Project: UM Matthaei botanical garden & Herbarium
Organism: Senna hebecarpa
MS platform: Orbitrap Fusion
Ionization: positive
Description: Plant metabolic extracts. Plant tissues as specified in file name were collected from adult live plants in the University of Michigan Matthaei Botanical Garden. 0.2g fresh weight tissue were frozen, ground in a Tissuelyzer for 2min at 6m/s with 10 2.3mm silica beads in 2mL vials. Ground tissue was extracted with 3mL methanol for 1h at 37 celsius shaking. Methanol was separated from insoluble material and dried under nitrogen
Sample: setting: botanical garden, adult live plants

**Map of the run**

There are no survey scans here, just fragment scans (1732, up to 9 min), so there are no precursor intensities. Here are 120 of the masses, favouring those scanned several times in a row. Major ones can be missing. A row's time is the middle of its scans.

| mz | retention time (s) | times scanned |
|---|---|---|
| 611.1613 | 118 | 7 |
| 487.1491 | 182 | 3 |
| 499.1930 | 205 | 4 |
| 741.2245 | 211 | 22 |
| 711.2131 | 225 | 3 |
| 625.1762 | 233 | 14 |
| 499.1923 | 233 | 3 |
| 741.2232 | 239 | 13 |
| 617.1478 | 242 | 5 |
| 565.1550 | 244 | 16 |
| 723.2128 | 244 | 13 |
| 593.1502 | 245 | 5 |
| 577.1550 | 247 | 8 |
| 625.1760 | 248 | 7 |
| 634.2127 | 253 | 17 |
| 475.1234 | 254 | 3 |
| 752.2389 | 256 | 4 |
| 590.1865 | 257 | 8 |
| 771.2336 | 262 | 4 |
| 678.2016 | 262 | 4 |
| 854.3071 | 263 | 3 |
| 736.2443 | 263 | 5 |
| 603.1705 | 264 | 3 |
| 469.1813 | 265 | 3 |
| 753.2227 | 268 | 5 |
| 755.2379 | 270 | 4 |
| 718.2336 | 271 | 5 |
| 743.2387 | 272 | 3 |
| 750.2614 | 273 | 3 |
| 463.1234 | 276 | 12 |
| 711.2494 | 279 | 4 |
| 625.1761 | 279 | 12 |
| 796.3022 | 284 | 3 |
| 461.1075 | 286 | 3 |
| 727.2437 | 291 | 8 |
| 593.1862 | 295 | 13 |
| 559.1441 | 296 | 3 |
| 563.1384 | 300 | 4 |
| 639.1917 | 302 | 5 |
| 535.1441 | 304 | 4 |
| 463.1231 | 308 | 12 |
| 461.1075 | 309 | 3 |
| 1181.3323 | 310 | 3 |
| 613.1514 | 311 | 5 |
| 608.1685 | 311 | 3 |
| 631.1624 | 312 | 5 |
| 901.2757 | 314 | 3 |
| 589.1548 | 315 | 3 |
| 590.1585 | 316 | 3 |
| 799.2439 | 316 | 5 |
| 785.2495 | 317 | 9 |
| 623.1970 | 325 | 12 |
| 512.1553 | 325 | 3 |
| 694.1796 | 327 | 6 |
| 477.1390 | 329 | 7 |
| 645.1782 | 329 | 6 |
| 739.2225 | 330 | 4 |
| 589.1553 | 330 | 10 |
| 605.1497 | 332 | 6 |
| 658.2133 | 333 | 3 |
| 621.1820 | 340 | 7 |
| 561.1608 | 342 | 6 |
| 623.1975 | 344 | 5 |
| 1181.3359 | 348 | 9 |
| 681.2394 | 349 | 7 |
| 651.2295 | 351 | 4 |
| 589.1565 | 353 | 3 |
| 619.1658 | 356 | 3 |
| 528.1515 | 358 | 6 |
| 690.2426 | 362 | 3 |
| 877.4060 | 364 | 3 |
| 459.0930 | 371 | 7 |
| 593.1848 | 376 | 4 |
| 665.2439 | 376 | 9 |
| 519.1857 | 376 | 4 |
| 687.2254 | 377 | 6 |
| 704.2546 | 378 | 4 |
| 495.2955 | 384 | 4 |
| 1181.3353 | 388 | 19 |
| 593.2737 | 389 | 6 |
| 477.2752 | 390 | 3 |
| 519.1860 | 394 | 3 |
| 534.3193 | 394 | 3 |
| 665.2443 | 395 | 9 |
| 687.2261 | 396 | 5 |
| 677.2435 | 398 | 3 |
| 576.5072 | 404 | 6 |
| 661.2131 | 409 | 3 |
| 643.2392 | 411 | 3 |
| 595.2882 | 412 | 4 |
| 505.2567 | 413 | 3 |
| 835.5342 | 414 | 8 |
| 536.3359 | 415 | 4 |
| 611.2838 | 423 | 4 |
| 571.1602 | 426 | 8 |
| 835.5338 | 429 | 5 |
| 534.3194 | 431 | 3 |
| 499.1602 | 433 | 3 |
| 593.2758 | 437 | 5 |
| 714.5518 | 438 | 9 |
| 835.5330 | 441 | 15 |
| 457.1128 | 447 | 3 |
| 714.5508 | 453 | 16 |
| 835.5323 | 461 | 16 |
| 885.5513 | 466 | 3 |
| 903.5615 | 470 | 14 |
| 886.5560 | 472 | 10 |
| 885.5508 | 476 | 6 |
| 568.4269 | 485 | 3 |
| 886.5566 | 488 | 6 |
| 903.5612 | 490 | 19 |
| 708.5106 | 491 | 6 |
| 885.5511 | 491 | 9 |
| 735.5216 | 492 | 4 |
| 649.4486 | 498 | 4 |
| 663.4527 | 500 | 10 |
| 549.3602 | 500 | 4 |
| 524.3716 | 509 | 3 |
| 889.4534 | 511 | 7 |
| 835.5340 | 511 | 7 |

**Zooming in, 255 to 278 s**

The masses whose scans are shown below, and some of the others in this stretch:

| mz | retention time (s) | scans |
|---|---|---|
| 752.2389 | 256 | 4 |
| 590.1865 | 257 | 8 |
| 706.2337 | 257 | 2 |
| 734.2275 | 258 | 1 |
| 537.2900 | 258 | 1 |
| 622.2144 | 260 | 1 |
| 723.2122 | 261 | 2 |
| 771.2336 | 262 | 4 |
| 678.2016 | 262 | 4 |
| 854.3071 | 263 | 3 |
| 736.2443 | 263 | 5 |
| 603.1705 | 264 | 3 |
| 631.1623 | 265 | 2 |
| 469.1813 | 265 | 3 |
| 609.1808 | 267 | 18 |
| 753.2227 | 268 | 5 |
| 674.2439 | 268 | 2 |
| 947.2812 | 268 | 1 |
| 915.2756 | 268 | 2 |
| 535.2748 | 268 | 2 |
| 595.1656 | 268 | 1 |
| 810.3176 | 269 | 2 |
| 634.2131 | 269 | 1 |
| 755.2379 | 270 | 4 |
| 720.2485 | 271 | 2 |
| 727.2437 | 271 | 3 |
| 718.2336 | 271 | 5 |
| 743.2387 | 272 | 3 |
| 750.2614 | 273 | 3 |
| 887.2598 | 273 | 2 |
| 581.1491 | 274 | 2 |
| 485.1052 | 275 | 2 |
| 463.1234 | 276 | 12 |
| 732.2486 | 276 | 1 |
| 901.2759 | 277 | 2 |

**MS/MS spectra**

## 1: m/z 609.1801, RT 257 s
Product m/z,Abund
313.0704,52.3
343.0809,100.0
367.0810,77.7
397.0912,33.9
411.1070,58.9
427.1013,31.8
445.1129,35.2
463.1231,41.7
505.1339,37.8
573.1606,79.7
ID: Ion C28H33O15+, likely [M+H]+ of C28H32O15; structure open. Likely class: Flavonoids.
Assigned peaks: 573.1606 C28H29O13+ loss of 2 H2O; 505.1339 C24H25O12+ loss of C4H8O3; 463.1231 C22H23O11+ loss of C6H10O4; 445.1129 C22H21O10+ loss of C6H12O5; 427.1013 C22H19O9+ loss of C6H14O6; 411.1070 C22H19O8+ loss of C6H14O7; 397.0912 C21H17O8+; 367.0810 C20H15O7+; 343.0809 C18H15O7+; 313.0704 C17H13O6+

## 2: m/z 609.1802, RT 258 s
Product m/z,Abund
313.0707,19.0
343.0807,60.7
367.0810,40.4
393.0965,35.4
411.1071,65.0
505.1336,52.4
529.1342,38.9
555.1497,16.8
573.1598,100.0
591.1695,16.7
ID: Ion C28H33O15+, likely [M+H]+ of C28H32O15; structure open. Likely class: Flavonoids.
Assigned peaks: 591.1695 C28H31O14+ loss of H2O; 573.1598 C28H29O13+ loss of 2 H2O; 555.1497 C28H27O12+ loss of 3 H2O; 529.1342 C26H25O12+; 505.1336 C24H25O12+ loss of C4H8O3; 411.1071 C22H19O8+ loss of C6H14O7; 367.0810 C20H15O7+; 343.0807 C18H15O7+; 313.0707 C17H13O6+

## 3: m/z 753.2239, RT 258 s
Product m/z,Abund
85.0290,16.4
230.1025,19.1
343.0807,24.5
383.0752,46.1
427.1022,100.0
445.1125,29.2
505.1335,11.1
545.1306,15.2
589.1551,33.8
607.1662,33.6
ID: Ion C34H41O19+, likely [M+H]+ of C34H40O19; structure open. Likely class: Flavonoids.
Assigned peaks: 607.1662 C28H31O15+ loss of C6H10O4; 589.1551 C28H29O14+ loss of C6H12O5; 545.1306 C26H25O13+; 505.1335 C24H25O12+; 445.1125 C22H21O10+; 427.1022 C22H19O9+; 383.0752 C20H15O8+; 343.0807 C18H15O7+; 85.0290 C4H5O2+

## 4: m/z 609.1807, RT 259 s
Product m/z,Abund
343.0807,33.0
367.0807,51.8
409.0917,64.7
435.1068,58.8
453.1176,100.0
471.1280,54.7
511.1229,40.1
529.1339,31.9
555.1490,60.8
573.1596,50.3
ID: Level 3: related to the [M+H]+ ion of Isoviolanthin, CC1OC(c2c(O)c(C3OC(CO)C(O)C(O)C3O)c3oc(-c4ccc(O)cc4)cc(=O)c3c2O)C(O)C(O)C1O, with +CH2O (+30.0106 Da). (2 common, 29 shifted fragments) Likely C28H32O15, observed as [M+H]+. Treat the relationship as a lead only.
Assigned peaks: 573.1596 C28H29O13+ loss of 2 H2O; 555.1490 C28H27O12+ loss of 3 H2O; 529.1339 C26H25O12+; 511.1229 C26H23O11+; 471.1280 C24H23O10+ loss of C4H10O5; 367.0807 C20H15O7+

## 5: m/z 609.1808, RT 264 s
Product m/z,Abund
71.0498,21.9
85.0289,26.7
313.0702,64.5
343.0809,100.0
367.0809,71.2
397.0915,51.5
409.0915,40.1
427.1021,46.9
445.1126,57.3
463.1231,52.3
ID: The ion is C28H33O15+. Likely class: Flavonoids.
Assigned peaks: 463.1231 C22H23O11+ loss of C6H10O4; 445.1126 C22H21O10+ loss of C6H12O5; 427.1021 C22H19O9+ loss of C6H14O6; 397.0915 C21H17O8+; 367.0809 C20H15O7+; 343.0809 C18H15O7+; 313.0702 C17H13O6+; 85.0289 C4H5O2+; 71.0498 C4H7O+

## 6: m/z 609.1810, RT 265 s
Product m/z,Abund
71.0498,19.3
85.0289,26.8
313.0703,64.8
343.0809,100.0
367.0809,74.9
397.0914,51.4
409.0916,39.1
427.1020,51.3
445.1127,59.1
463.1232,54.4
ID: The ion is C28H33O15+.
Assigned peaks: 463.1232 C22H23O11+ loss of C6H10O4; 445.1127 C22H21O10+ loss of C6H12O5; 427.1020 C22H19O9+ loss of C6H14O6; 397.0914 C21H17O8+; 367.0809 C20H15O7+; 343.0809 C18H15O7+; 313.0703 C17H13O6+; 85.0289 C4H5O2+; 71.0498 C4H7O+

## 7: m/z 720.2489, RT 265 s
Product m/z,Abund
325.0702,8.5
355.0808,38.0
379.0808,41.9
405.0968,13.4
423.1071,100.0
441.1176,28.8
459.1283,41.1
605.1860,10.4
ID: Best ion formula, uncertain: C32H43NNaO16+. Another ion of the same compound would help confirm this.
Assigned peaks: 423.1071 C21H20NaO8+; 405.0968 C21H18NaO7+

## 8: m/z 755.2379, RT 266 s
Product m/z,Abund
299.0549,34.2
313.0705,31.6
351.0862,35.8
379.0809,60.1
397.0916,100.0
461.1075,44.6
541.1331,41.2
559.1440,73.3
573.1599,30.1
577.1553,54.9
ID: Tentatively COc1cc2oc(-c3ccc(OC4OC(CO)C(O)C(O)C4O)cc3)cc(=O)c2c(O)c1C1OC(CO)C(O)C(O)C1OC1OC(C)C(O)C(O)C1O or a related isomer (C34H42O19, [M+H]+).
Assigned peaks: 577.1553 C27H29O14+ loss of C7H14O5; 573.1599 C28H29O13+ loss of C6H14O6; 559.1440 C27H27O13+ loss of C7H16O6; 461.1075 C22H21O11+; 397.0916 C21H17O8+; 379.0809 C21H15O7+; 351.0862 C20H15O6+; 313.0705 C17H13O6+; 299.0549 C16H11O6+

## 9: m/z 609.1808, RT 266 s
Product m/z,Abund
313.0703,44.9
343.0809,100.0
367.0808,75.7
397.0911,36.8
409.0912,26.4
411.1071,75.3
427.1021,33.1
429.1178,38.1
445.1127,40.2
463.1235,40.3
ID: The ion is C28H33O15+. Likely class: Flavonoids.
Assigned peaks: 463.1235 C22H23O11+ loss of C6H10O4; 445.1127 C22H21O10+ loss of C6H12O5; 429.1178 C22H21O9+ loss of C6H12O6; 427.1021 C22H19O9+ loss of C6H14O6; 411.1071 C22H19O8+ loss of C6H14O7; 397.0911 C21H17O8+; 367.0808 C20H15O7+; 343.0809 C18H15O7+; 313.0703 C17H13O6+

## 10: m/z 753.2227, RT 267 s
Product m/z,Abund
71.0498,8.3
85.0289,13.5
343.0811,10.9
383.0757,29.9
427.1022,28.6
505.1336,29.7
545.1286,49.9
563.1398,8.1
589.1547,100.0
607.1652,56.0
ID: Ion C34H41O19+, likely [M+H]+ of C34H40O19; structure open. Likely class: Flavonoids.
Assigned peaks: 607.1652 C28H31O15+ loss of C6H10O4; 589.1547 C28H29O14+ loss of C6H12O5; 563.1398 C26H27O14+ loss of C8H14O5; 545.1286 C26H25O13+; 505.1336 C24H25O12+; 427.1022 C22H19O9+; 383.0757 C20H15O8+; 343.0811 C18H15O7+; 85.0289 C4H5O2+; 71.0498 C4H7O+

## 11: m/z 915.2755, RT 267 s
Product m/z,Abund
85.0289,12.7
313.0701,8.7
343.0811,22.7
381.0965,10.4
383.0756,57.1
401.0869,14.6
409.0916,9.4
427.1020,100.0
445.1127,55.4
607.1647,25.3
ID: Ion C40H51O24+, likely [M+H]+ of C40H50O24; structure open. Likely class: Flavonoids.
Assigned peaks: 607.1647 C28H31O15+; 445.1127 C22H21O10+; 427.1020 C22H19O9+; 409.0916 C22H17O8+; 401.0869 C20H17O9+; 383.0756 C20H15O8+; 381.0965 C21H17O7+; 343.0811 C18H15O7+; 313.0701 C17H13O6+; 85.0289 C4H5O2+

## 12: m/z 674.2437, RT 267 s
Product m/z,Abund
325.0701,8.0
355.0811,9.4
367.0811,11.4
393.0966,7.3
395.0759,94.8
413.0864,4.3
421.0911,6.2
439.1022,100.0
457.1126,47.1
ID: Tentative formulas, best first: C33H40NO14+ 0.54. Assuming C33H40NO14+: fragments: 457.1126 C23H21O10+, 439.1022 C23H19O9+, 421.0911 C23H17O8+, 413.0864 C21H17O9+, 395.0759 C21H15O8+, 393.0966 C22H17O7+, 367.0811 C20H15O7+, 355.0811 C19H15O7+, 325.0701 C18H13O6+.

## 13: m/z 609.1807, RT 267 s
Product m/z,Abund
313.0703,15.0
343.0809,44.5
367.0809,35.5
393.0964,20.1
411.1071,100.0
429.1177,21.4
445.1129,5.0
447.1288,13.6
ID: Ion C28H33O15+, likely [M+H]+ of C28H32O15; structure open. Likely class: Flavonoids.
Assigned peaks: 447.1288 C22H23O10+ loss of C6H10O5; 445.1129 C22H21O10+ loss of C6H12O5; 429.1177 C22H21O9+ loss of C6H12O6; 411.1071 C22H19O8+ loss of C6H14O7; 367.0809 C20H15O7+; 343.0809 C18H15O7+; 313.0703 C17H13O6+

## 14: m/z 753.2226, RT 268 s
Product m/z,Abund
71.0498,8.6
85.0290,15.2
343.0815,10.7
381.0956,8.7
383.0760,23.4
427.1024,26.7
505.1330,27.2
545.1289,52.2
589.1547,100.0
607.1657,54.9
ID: Ion C34H41O19+, likely [M+H]+ of C34H40O19; structure open. Likely class: Flavonoids.
Assigned peaks: 607.1657 C28H31O15+ loss of C6H10O4; 589.1547 C28H29O14+ loss of C6H12O5; 545.1289 C26H25O13+; 505.1330 C24H25O12+; 427.1024 C22H19O9+; 383.0760 C20H15O8+; 381.0956 C21H17O7+; 343.0815 C18H15O7+; 85.0290 C4H5O2+; 71.0498 C4H7O+

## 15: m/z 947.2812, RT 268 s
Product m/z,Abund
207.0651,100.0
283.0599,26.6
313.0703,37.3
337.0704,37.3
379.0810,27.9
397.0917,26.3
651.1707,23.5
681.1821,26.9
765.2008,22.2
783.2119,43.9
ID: Ion C44H51O23+, likely [M+H]+ of C44H50O23; structure open. Likely class: Flavonoids.
Assigned peaks: 783.2119 C38H39O18+ loss of C6H12O5; 765.2008 C38H37O17+ loss of C6H14O6; 681.1821 C34H33O15+; 651.1707 C33H31O14+; 397.0917 C21H17O8+; 379.0810 C21H15O7+; 337.0704 C19H13O6+; 313.0703 C17H13O6+; 283.0599 C16H11O5+; 207.0651 C11H11O4+

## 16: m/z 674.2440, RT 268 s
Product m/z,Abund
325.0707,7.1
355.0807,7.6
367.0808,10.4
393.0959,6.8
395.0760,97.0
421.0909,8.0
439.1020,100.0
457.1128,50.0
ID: Best ion formula, uncertain: C33H40NO14+. This scan alone may not settle the call.
Assigned peaks: 457.1128 C23H21O10+; 439.1020 C23H19O9+; 421.0909 C23H17O8+; 395.0760 C21H15O8+; 393.0959 C22H17O7+; 367.0808 C20H15O7+; 355.0807 C19H15O7+; 325.0707 C18H13O6+

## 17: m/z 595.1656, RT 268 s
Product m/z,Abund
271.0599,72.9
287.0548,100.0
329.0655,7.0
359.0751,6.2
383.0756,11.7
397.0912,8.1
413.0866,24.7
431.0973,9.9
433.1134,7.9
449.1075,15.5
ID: The ion is C27H31O15+. Likely class: Flavonoids.
Assigned peaks: 449.1075 C21H21O11+ loss of C6H10O4; 433.1134 C21H21O10+ loss of C6H10O5; 431.0973 C21H19O10+ loss of C6H12O5; 413.0866 C21H17O9+ loss of C6H14O6; 397.0912 C21H17O8+ loss of C6H14O7; 383.0756 C20H15O8+; 359.0751 C18H15O8+; 329.0655 C17H13O7+; 287.0548 C15H11O6+; 271.0599 C15H11O5+

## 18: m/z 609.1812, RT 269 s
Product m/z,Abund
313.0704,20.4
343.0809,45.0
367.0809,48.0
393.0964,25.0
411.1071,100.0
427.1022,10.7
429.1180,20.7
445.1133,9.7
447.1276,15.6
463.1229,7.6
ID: Ion C28H33O15+, likely [M+H]+ of C28H32O15; structure open. Likely class: Flavonoids.
Assigned peaks: 463.1229 C22H23O11+ loss of C6H10O4; 447.1276 C22H23O10+ loss of C6H10O5; 445.1133 C22H21O10+ loss of C6H12O5; 429.1180 C22H21O9+ loss of C6H12O6; 427.1022 C22H19O9+ loss of C6H14O6; 411.1071 C22H19O8+ loss of C6H14O7; 367.0809 C20H15O7+; 343.0809 C18H15O7+; 313.0704 C17H13O6+

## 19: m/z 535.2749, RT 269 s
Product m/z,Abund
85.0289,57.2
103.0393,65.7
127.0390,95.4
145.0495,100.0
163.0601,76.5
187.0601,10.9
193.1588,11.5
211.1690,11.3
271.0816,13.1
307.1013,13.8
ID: Ion C25H43O12+, likely [M+H]+ of C25H42O12; structure open.
Assigned peaks: 307.1013 C12H19O9+; 271.0816 C12H15O7+; 211.1690 C13H23O2+; 193.1588 C13H21O+; 187.0601 C8H11O5+; 163.0601 C6H11O5+; 145.0495 C6H9O4+; 127.0390 C6H7O3+; 103.0393 C4H7O3+; 85.0289 C4H5O2+

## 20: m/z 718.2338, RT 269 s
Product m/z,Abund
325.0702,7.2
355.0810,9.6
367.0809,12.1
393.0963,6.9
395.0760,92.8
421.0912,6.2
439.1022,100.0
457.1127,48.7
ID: Tentative formulas, best first: C34H40NO16+ 0.76. Top candidate: [M+NH4]+ of C34H36O16. Assuming C34H40NO16+: fragments: 457.1127 C23H21O10+, 439.1022 C23H19O9+, 421.0912 C23H17O8+, 395.0760 C21H15O8+, 393.0963 C22H17O7+, 367.0809 C20H15O7+, 355.0810 C19H15O7+, 325.0702 C18H13O6+.

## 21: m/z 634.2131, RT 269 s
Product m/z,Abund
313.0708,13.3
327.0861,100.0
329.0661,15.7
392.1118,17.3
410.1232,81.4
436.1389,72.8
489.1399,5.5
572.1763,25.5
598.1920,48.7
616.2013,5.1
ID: Best ion formula, uncertain: C30H36NO14+.
Assigned peaks: 616.2013 C30H34NO13+ loss of H2O; 598.1920 C30H32NO12+ loss of 2 H2O; 572.1763 C28H30NO12+ loss of C2H6O2; 489.1399 C24H25O11+ loss of C6H11NO3; 436.1389 C24H22NO7+ loss of C6H14O7; 410.1232 C22H20NO7+; 392.1118 C22H18NO6+; 329.0661 C17H13O7+; 327.0861 C18H15O6+; 313.0708 C17H13O6+

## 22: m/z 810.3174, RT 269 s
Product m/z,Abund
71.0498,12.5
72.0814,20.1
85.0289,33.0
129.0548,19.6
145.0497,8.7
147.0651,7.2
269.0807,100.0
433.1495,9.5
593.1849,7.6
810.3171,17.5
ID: Best ion formula, uncertain: C38H52NO18+. This scan alone may not settle the call.
Assigned peaks: 810.3171 precursor; 593.1849 C28H33O14+; 433.1495 C22H25O9+; 269.0807 C16H13O4+; 147.0651 C6H11O4+; 145.0497 C6H9O4+; 129.0548 C6H9O3+; 85.0289 C4H5O2+; 71.0498 C4H7O+

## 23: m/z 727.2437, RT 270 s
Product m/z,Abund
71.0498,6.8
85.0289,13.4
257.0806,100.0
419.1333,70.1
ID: Ion C33H43O18+, likely [M+H]+ of C33H42O18; structure open.
Assigned peaks: 419.1333 C21H23O9+; 257.0806 C15H13O4+; 85.0289 C4H5O2+; 71.0498 C4H7O+

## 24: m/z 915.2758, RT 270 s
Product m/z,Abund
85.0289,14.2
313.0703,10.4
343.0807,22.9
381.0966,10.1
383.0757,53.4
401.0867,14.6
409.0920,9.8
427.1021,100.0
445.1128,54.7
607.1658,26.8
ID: Ion C40H51O24+, likely [M+H]+ of C40H50O24; structure open.
Assigned peaks: 607.1658 C28H31O15+; 445.1128 C22H21O10+; 427.1021 C22H19O9+; 409.0920 C22H17O8+; 401.0867 C20H17O9+; 383.0757 C20H15O8+; 381.0966 C21H17O7+; 343.0807 C18H15O7+; 313.0703 C17H13O6+; 85.0289 C4H5O2+

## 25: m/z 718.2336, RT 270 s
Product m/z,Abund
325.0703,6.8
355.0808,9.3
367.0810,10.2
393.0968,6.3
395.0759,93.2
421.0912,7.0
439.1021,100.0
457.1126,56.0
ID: Tentative formulas, best first: C34H40NO16+ 0.75. Top candidate: [M+NH4]+ of C34H36O16. Assuming C34H40NO16+: assigned ions: 457.1126 C23H21O10+, 439.1021 C23H19O9+, 421.0912 C23H17O8+, 395.0759 C21H15O8+, 393.0968 C22H17O7+, 367.0810 C20H15O7+, 355.0808 C19H15O7+, 325.0703 C18H13O6+.

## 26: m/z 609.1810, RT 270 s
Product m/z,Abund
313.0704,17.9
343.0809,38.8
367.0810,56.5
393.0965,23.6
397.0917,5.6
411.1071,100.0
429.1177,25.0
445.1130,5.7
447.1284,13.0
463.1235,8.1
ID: Ion C28H33O15+, likely [M+H]+ of C28H32O15; structure open. Likely class: Flavonoids.
Assigned peaks: 463.1235 C22H23O11+ loss of C6H10O4; 447.1284 C22H23O10+ loss of C6H10O5; 445.1130 C22H21O10+ loss of C6H12O5; 429.1177 C22H21O9+ loss of C6H12O6; 411.1071 C22H19O8+ loss of C6H14O7; 397.0917 C21H17O8+; 367.0810 C20H15O7+; 343.0809 C18H15O7+; 313.0704 C17H13O6+

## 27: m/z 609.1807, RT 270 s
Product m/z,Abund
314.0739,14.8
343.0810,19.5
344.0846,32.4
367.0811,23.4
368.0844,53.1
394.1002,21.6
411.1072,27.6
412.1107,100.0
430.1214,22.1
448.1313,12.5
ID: The ion is C28H33O15+. Much of the strong signal is not assigned to this ion.

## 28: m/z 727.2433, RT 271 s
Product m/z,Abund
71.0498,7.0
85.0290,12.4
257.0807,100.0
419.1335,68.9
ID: Ion C33H43O18+, likely [M+H]+ of C33H42O18; structure open.
Assigned peaks: 419.1335 C21H23O9+; 257.0807 C15H13O4+; 85.0290 C4H5O2+; 71.0498 C4H7O+

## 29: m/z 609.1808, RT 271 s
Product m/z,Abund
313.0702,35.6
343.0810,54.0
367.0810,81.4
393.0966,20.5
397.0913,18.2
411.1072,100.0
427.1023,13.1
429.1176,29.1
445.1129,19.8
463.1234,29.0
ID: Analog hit: Neoeriocitrin | CC1OC(OC2C(Oc3cc(O)c4c(c3)OC(c3ccc(O)c(O)c3)CC4=O)OC(CO)C(O)C2O)C(O)C(O)C1O | [M+H-H2O]+ | delta +30.0106 | +CH2O. 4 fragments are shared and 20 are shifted. Ion formula C28H33O15+. The formula is firmer than the structure.
Assigned peaks: 463.1234 C22H23O11+ loss of C6H10O4; 445.1129 C22H21O10+ loss of C6H12O5; 429.1176 C22H21O9+ loss of C6H12O6; 427.1023 C22H19O9+ loss of C6H14O6; 411.1072 C22H19O8+ loss of C6H14O7; 397.0913 C21H17O8+; 367.0810 C20H15O7+; 343.0810 C18H15O7+; 313.0702 C17H13O6+

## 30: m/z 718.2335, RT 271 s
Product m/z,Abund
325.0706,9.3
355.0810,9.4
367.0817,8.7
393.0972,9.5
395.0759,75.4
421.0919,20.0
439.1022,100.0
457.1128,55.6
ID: Best ion formula, uncertain: C32H41NNaO16+. Another ion of the same compound would help confirm this.
Assigned peaks: 421.0919 C21H18NaO8+; 393.0972 C22H17O7+; 367.0817 C20H15O7+; 325.0706 C18H13O6+

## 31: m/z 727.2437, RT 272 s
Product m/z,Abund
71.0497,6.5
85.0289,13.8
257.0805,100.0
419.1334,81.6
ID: Ion C33H43O18+, likely [M+H]+ of C33H42O18; structure open.
Assigned peaks: 419.1334 C21H23O9+; 257.0805 C15H13O4+; 85.0289 C4H5O2+; 71.0497 C4H7O+

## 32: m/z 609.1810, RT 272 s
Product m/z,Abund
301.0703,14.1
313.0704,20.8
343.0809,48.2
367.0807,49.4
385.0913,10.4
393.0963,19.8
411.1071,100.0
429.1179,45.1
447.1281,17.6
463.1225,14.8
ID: The ion is C28H33O15+. Likely class: Flavonoids.
Assigned peaks: 463.1225 C22H23O11+ loss of C6H10O4; 447.1281 C22H23O10+ loss of C6H10O5; 429.1179 C22H21O9+ loss of C6H12O6; 411.1071 C22H19O8+ loss of C6H14O7; 385.0913 C20H17O8+; 367.0807 C20H15O7+; 343.0809 C18H15O7+; 313.0704 C17H13O6+; 301.0703 C16H13O6+

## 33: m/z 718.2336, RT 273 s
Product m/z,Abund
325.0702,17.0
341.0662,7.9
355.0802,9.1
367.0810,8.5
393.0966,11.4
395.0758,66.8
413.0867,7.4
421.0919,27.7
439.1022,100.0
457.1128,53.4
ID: Tentative formulas, best first: C34H40NO16+ 0.72. Top candidate: [M+NH4]+ of C34H36O16. Assuming C34H40NO16+: fragments: 457.1128 C23H21O10+, 439.1022 C23H19O9+, 421.0919 C23H17O8+, 413.0867 C21H17O9+, 395.0758 C21H15O8+, 393.0966 C22H17O7+, 367.0810 C20H15O7+, 355.0802 C19H15O7+, 341.0662 C18H13O7+, 325.0702 C18H13O6+.

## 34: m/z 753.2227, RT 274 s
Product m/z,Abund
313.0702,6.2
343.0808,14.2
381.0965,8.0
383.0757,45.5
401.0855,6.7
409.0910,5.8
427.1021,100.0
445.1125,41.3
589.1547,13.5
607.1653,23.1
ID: Ion C34H41O19+, likely [M+H]+ of C34H40O19; structure open. Likely class: Flavonoids.
Assigned peaks: 607.1653 C28H31O15+ loss of C6H10O4; 589.1547 C28H29O14+ loss of C6H12O5; 445.1125 C22H21O10+; 427.1021 C22H19O9+; 409.0910 C22H17O8+; 401.0855 C20H17O9+; 383.0757 C20H15O8+; 381.0965 C21H17O7+; 343.0808 C18H15O7+; 313.0702 C17H13O6+

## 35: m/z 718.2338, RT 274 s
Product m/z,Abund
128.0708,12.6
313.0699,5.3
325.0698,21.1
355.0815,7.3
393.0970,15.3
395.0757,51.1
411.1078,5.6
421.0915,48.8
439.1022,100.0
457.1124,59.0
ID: Best ion formula, uncertain: C32H41NNaO16+. Another ion of the same compound would help confirm this.
Assigned peaks: 421.0915 C21H18NaO8+; 411.1078 C22H19O8+; 393.0970 C22H17O7+; 355.0815 C19H15O7+; 128.0708 C6H10NO2+

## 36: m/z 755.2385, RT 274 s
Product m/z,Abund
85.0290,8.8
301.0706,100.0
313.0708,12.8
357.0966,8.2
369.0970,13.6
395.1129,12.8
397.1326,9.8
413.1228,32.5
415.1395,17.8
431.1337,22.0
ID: Tentatively COc1ccc(-c2cc(=O)c3c(O)cc(OC4OC(COC5OC(C)C(O)C(O)C5O)C(O)C(O)C4OC4OC(C)C(O)C(O)C4O)cc3o2)cc1O or a related isomer (C34H42O19, [M+H]+). Likely class: Flavonoids.
Assigned peaks: 431.1337 C22H23O9+; 415.1395 C22H23O8+; 413.1228 C22H21O8+; 397.1326 C15H25O12+; 395.1129 C22H19O7+; 369.0970 C20H17O7+; 357.0966 C19H17O7+; 313.0708 C17H13O6+; 301.0706 C16H13O6+; 85.0290 C4H5O2+

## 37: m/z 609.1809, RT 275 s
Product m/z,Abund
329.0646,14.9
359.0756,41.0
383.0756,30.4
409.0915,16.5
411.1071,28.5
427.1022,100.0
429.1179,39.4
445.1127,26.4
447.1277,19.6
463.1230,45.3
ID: The ion is C28H33O15+. Likely class: Flavonoids.
Assigned peaks: 463.1230 C22H23O11+ loss of C6H10O4; 447.1277 C22H23O10+ loss of C6H10O5; 445.1127 C22H21O10+ loss of C6H12O5; 429.1179 C22H21O9+ loss of C6H12O6; 427.1022 C22H19O9+ loss of C6H14O6; 411.1071 C22H19O8+ loss of C6H14O7; 383.0756 C20H15O8+; 359.0756 C18H15O8+; 329.0646 C17H13O7+

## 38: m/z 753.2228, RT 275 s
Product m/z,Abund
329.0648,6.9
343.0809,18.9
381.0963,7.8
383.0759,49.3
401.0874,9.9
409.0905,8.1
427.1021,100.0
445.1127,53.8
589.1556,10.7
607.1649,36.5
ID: Ion C34H41O19+, likely [M+H]+ of C34H40O19; structure open.
Assigned peaks: 607.1649 C28H31O15+ loss of C6H10O4; 589.1556 C28H29O14+ loss of C6H12O5; 445.1127 C22H21O10+; 427.1021 C22H19O9+; 409.0905 C22H17O8+; 401.0874 C20H17O9+; 383.0759 C20H15O8+; 381.0963 C21H17O7+; 343.0809 C18H15O7+; 329.0648 C17H13O7+

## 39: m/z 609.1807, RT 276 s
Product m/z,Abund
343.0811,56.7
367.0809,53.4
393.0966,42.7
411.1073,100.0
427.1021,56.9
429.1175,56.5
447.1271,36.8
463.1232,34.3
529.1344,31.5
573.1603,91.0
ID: Ion C28H33O15+, likely [M+H]+ of C28H32O15; structure open. Likely class: Flavonoids.
Assigned peaks: 573.1603 C28H29O13+ loss of 2 H2O; 529.1344 C26H25O12+; 463.1232 C22H23O11+ loss of C6H10O4; 447.1271 C22H23O10+ loss of C6H10O5; 429.1175 C22H21O9+ loss of C6H12O6; 427.1021 C22H19O9+ loss of C6H14O6; 411.1073 C22H19O8+ loss of C6H14O7; 367.0809 C20H15O7+; 343.0811 C18H15O7+

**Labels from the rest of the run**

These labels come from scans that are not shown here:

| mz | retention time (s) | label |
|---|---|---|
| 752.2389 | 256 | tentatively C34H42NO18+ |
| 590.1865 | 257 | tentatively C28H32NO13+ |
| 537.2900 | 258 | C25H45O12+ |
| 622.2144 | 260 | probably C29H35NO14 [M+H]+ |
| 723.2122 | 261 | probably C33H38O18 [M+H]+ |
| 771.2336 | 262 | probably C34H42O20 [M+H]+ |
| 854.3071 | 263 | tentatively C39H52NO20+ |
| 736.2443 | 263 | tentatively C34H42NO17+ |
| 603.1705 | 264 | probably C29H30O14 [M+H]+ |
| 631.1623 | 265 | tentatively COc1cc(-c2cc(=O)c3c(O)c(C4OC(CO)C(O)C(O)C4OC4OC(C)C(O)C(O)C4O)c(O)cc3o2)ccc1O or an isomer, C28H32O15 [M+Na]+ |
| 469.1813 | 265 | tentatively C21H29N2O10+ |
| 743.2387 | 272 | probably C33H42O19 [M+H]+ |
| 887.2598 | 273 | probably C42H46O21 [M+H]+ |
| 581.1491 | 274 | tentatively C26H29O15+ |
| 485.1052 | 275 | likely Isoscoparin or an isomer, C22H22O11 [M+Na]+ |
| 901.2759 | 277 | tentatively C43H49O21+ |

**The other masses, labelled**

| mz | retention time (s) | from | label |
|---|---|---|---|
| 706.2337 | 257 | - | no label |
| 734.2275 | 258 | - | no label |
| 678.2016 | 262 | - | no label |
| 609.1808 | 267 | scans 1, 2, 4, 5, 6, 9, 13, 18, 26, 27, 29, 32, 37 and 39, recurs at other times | probably C28H32O15 [M+H]+ (perhaps background, or a peak's tail) |
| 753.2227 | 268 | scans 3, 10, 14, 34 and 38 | probably C34H40O19 [M+H]+ |
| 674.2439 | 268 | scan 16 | tentatively C33H40NO14+ |
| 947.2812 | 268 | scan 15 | probably C44H50O23 [M+H]+ |
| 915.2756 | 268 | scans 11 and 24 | probably C40H50O24 [M+H]+ |
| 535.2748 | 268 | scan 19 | probably C25H42O12 [M+H]+ |
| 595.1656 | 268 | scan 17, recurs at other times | C27H31O15+ (perhaps background, or a peak's tail) |
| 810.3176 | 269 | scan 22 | tentatively C38H52NO18+ |
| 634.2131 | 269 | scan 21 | tentatively C30H36NO14+ |
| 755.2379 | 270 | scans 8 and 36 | tentatively COc1cc2oc(-c3ccc(OC4OC(CO)C(O)C(O)C4O)cc3)cc(=O)c2c(O)c1C1OC(CO)C(O)C(O)C1OC1OC(C)C(O)C(O)C1O or an isomer, C34H42O19 [M+H]+ |
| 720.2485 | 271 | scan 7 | tentatively C32H43NNaO16+ |
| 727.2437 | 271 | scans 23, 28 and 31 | probably C33H42O18 [M+H]+ |
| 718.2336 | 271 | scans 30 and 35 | tentatively C32H41NNaO16+ |
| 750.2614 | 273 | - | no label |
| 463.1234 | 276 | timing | probably [M+H]+ of the molecule that gives 485.1052 (likely Isoscoparin or an isomer) |
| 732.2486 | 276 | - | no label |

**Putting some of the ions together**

- At 275 s, 2 masses probably come from one molecule, likely Isoscoparin or an isomer (C22H22O11): 485.1052 [M+Na]+ and 463.1234 [M+H]+.